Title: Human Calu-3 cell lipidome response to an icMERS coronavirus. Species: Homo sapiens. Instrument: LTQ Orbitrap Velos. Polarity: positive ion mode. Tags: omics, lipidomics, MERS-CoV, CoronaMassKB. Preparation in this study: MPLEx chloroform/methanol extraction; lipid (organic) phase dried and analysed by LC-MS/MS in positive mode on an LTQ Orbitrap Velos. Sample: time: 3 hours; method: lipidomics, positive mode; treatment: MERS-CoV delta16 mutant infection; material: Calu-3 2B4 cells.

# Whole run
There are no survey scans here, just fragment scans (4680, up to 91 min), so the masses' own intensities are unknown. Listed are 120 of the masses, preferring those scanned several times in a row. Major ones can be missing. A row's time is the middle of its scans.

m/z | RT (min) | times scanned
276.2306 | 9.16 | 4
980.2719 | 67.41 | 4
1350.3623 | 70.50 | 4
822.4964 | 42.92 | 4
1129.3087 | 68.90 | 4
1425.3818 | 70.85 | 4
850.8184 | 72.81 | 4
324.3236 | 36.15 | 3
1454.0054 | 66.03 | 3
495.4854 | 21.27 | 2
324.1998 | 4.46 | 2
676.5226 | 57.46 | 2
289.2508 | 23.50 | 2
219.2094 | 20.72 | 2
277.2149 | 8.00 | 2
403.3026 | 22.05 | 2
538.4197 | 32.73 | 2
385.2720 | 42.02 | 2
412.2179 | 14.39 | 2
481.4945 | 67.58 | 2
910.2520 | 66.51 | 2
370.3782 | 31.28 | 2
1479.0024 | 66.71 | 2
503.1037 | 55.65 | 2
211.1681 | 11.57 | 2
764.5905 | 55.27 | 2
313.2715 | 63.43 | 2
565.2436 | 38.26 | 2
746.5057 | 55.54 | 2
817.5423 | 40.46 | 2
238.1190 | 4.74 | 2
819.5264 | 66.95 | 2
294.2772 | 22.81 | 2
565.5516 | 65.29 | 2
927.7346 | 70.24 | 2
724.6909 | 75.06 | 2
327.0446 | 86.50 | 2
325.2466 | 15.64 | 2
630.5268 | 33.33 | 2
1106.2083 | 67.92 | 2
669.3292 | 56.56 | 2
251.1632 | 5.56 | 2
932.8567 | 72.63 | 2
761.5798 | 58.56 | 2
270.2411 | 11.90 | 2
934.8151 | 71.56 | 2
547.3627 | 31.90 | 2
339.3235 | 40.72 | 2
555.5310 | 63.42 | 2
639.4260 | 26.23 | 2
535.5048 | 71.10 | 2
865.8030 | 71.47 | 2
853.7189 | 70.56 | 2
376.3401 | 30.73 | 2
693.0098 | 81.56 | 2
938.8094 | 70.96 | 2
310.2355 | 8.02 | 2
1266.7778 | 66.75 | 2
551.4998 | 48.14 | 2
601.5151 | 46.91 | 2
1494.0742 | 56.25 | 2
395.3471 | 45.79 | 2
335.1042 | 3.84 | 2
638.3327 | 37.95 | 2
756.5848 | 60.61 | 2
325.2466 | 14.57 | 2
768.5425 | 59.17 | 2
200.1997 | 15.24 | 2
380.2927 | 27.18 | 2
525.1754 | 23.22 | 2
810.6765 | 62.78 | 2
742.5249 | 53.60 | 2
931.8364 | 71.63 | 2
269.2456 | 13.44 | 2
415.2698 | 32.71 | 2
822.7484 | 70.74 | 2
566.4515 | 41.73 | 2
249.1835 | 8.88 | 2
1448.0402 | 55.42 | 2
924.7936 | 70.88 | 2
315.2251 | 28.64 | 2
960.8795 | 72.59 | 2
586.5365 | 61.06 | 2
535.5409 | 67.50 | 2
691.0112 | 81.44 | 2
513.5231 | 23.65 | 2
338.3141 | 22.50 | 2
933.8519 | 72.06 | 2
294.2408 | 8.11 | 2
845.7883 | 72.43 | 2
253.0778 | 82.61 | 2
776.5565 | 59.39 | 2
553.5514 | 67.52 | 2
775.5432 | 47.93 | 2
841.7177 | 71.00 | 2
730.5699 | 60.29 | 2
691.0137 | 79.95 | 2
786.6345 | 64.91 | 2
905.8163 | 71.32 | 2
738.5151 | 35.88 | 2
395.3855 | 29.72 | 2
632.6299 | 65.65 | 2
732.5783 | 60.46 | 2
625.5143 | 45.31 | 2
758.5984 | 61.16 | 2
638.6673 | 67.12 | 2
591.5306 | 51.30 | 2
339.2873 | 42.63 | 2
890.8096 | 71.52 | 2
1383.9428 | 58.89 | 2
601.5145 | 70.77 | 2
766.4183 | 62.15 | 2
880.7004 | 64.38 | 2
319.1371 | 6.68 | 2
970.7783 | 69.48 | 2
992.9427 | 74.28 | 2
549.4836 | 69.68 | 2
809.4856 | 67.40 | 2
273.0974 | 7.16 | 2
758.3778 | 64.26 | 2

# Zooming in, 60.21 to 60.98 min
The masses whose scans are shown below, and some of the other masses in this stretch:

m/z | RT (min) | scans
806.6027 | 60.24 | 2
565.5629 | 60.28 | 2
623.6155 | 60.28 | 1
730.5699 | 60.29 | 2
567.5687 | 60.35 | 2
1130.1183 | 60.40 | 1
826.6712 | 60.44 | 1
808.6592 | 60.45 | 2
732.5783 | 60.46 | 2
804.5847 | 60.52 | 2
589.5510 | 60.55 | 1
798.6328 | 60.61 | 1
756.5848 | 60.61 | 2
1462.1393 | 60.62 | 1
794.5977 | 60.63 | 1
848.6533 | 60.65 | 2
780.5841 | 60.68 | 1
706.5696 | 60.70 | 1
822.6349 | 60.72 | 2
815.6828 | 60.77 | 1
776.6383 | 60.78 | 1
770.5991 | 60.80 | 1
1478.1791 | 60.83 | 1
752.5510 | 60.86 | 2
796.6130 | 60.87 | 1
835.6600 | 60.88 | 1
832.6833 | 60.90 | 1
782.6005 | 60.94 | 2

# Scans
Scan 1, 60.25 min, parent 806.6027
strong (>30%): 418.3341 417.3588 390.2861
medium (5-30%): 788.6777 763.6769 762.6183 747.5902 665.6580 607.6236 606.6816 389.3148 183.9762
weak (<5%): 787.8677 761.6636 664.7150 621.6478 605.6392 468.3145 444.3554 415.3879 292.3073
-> Best ion formula, uncertain: C47H85NO7P+. A better scan would help confirm this.

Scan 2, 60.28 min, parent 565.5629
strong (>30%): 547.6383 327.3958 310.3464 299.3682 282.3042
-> Ion formula C36H73N2O2+; adduct and structure open. A better scan would help confirm this.

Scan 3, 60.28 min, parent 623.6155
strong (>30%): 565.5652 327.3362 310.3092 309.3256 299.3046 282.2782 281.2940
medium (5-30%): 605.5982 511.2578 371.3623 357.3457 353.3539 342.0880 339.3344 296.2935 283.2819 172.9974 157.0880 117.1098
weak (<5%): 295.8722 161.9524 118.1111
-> Best ion formula, uncertain: C38H79N4O2+. A better scan would help confirm this.
Ranked candidates for C38H78N4O2 [M+H]+: CCCCCCCCCCCCCCCC(=O)NCCNCCNCCNC(=O)CCCCCCCCCCCCCCC 0.27; not listed 0.73
Assigned peaks: 281.2940 = C18H37N2+; 282.2782 = C18H36NO+; 296.2935 = C19H38NO+; 299.3046 = C18H39N2O+; 309.3256 = C20H41N2+; 310.3092 = C20H40NO+; 327.3362 = C20H43N2O+; 357.3457 = C21H45N2O2+; 371.3623 = C22H47N2O2+; 565.5652 = C36H73N2O2+ (C2H6N2 lost)

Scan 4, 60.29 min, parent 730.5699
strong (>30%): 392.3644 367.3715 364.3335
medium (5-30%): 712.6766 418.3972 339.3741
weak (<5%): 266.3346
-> Ion formula C41H81NO7P+; adduct and structure open. Class: Glycerophospholipids. A better scan would help confirm this.

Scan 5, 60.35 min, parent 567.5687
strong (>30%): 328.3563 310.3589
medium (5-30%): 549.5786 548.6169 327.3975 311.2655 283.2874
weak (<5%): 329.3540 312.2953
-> [M+H]+ of C36H72N2O2; a weak lead is N-[2-(hexadecanoylamino)ethyl]octadecanamide, CCCCCCCCCCCCCCCCCC(=O)NCCNC(=O)CCCCCCCCCCCCCCC or something close to it. The selected precursor is its M+2 isotope peak.

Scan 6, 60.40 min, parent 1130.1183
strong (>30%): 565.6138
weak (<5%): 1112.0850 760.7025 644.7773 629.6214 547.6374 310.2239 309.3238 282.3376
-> Best ion formula, uncertain: C72H145N4O4+. This ion alone may not settle the call. Much of the strong signal is not assigned to this ion.

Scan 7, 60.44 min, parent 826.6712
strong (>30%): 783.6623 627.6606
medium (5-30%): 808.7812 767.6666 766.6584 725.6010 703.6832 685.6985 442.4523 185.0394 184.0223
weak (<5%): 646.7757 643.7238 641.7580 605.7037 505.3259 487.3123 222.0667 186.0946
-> Best ion formula, uncertain: C48H92NO9+. A better scan would help confirm this.

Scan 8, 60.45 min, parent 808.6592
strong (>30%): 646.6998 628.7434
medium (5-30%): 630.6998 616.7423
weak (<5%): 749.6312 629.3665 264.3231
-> Ion formula C48H90NO8+; adduct and structure open. A better scan would help confirm this. Much of the strong signal is not assigned to this ion.

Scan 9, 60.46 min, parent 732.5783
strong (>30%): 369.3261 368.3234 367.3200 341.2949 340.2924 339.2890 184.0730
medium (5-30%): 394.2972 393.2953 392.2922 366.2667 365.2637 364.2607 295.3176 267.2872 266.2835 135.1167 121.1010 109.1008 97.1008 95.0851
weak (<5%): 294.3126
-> By mass alone: 135.1167 C10H15+, 121.1010 C9H13+, 109.1008 C8H13+, 97.1008 C7H13+, 95.0851 C7H11+.

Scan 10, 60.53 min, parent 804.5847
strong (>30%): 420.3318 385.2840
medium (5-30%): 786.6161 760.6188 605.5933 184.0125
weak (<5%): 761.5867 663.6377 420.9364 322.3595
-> Ion formula C47H83NO7P+; adduct and structure open. A better scan would help confirm this.

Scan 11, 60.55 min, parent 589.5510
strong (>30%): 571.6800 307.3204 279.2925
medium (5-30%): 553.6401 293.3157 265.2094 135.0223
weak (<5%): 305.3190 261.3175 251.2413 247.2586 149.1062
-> Ion formula C39H73O3+; adduct and structure open. A better scan would help confirm this.

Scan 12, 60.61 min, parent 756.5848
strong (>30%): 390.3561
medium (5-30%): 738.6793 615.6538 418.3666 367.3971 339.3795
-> Ion formula C43H83NO7P+; adduct and structure open. Class: Glycerophospholipids. A better scan would help confirm this.
Assigned peaks: 390.3561 = C22H48NO4+; 418.3666 = C27H48NO2+

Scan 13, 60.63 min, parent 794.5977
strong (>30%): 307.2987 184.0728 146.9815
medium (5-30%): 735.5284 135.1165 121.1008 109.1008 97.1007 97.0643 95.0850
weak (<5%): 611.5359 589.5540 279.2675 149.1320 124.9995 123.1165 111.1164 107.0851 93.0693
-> A weak lead: PC O-36:2, C44H86NO7P, [M+Na]+.
Assigned peaks: 93.0693 = C7H9+; 95.0850 = C7H11+; 97.0643 = C6H9O+; 97.1007 = C7H13+; 109.1008 = C8H13+; 121.1008 = C9H13+; 135.1165 = C10H15+; 146.9815 = C2H5NaO4P+; 279.2675 = C19H35O+; 307.2987 = C21H39O+; 735.5284 = C41H77NaO7P+ (C3H9N lost)

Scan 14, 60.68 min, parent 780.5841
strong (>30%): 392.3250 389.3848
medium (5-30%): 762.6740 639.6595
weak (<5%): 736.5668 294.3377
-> Best ion formula, uncertain: C45H83NO7P+.

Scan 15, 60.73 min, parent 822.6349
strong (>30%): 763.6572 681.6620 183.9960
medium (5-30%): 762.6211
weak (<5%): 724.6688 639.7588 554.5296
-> Best ion formula, uncertain: C48H89NO7P+. A better scan would help confirm this.

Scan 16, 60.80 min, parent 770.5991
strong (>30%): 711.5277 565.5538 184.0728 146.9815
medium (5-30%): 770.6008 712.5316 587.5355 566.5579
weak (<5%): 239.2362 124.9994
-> Best ion formula, uncertain: C42H86NNaO7P+. Class: Glycerophospholipids.
Assigned peaks: 146.9815 = C2H5NaO4P+; 565.5538 = C37H73O3+; 711.5277 = C39H77NaO7P+ (C3H9N lost); 770.6008 = C42H86NNaO7P+ (precursor)

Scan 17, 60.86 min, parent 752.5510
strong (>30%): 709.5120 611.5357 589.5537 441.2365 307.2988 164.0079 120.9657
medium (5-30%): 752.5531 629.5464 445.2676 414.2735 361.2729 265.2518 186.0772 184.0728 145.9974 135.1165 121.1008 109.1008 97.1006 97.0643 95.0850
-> Best ion formula, uncertain: C41H80NNaO7P+. This ion alone may not settle the call.
Assigned peaks: 95.0850 = C7H11+; 97.0643 = C6H9O+; 97.1006 = C7H13+; 109.1008 = C8H13+; 121.1008 = C9H13+; 135.1165 = C10H15+; 145.9974 = C2H6NNaO3P+; 164.0079 = C2H8NNaO4P+; 265.2518 = C18H33O+; 307.2988 = C21H39O+; 361.2729 = C23H37O3+; 414.2735 = C20H42NNaO4P+; 441.2365 = C21H39NaO6P+; 445.2676 = C21H43NaO6P+; 611.5357 = C39H72NaO3+; 629.5464 = C39H74NaO4+; 709.5120 = C39H75NaO7P+ (C2H5N lost); 752.5531 = C41H80NNaO7P+ (precursor)

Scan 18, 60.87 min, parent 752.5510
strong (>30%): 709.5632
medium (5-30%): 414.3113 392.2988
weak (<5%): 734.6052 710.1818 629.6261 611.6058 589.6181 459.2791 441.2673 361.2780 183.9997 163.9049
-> Ion formula C41H80NNaO7P+; adduct and structure open. This ion alone may not settle the call. Much of the strong signal is not assigned to this ion.

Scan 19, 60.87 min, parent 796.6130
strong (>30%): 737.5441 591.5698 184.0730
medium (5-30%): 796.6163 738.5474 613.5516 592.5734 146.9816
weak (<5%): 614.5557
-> Best ion formula, uncertain: C44H88NNaO7P+. Class: Glycerophospholipids.
Assigned peaks: 146.9816 = C2H5NaO4P+; 737.5441 = C41H79NaO7P+ (C3H9N lost); 796.6163 = C44H88NNaO7P+ (precursor)

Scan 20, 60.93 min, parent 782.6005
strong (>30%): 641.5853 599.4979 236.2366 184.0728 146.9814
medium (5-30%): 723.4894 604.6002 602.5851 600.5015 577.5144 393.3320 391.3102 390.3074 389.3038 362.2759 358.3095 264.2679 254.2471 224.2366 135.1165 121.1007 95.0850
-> Best ion formula, uncertain: C45H85NO7P+. Class: Glycerophospholipids.
Assigned peaks: 95.0850 = C7H11+; 121.1007 = C9H13+; 135.1165 = C10H15+; 184.0728 = C5H15NO4P+; 224.2366 = C15H30N+; 236.2366 = C16H30N+; 254.2471 = C16H32NO+; 264.2679 = C18H34N+; 358.3095 = C24H40NO+; 389.3038 = C25H41O3+; 602.5851 = C40H76NO2+; 604.6002 = C40H78NO2+; 641.5853 = C43H77O3+

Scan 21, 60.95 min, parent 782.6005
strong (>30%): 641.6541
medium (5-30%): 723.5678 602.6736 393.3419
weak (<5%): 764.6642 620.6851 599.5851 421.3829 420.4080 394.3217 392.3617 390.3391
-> Best ion formula, uncertain: C45H85NO7P+. Much of the strong signal is not assigned to this ion.

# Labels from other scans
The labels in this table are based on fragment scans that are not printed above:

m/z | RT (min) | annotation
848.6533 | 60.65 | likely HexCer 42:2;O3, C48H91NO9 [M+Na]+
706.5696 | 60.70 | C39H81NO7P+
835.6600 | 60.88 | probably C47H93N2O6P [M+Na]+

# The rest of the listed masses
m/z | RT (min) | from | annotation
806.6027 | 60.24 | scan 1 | tentatively C47H85NO7P+
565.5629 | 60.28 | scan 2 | probably C36H73N2O2+
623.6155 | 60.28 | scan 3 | tentatively C38H79N4O2+
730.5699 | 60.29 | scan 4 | probably C41H81NO7P+
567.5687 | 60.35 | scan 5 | perhaps an isotope peak of C36H73N2O2+
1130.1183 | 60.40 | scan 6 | tentatively C72H145N4O4+ (the spectrum may be mixed)
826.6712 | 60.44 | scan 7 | tentatively C48H92NO9+
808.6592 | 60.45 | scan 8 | probably C48H90NO8+ (the spectrum may be mixed)
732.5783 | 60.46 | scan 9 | unlabelled
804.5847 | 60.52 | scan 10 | probably C47H83NO7P+
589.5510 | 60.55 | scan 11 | probably C39H73O3+
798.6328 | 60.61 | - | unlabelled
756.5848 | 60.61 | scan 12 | probably C43H83NO7P+
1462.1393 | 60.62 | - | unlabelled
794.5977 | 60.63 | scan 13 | tentatively PC O-36:2, C44H86NO7P [M+Na]+
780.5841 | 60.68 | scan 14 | tentatively C45H83NO7P+
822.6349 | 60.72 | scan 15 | tentatively C48H89NO7P+
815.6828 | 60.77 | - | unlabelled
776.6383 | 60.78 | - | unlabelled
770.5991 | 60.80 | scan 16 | tentatively C42H86NNaO7P+
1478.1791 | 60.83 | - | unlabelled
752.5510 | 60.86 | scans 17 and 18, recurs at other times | tentatively C41H80NNaO7P+ (perhaps background, or a peak's tail)
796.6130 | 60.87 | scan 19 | tentatively C44H88NNaO7P+
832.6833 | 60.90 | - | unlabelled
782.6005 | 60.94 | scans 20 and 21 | tentatively C45H85NO7P+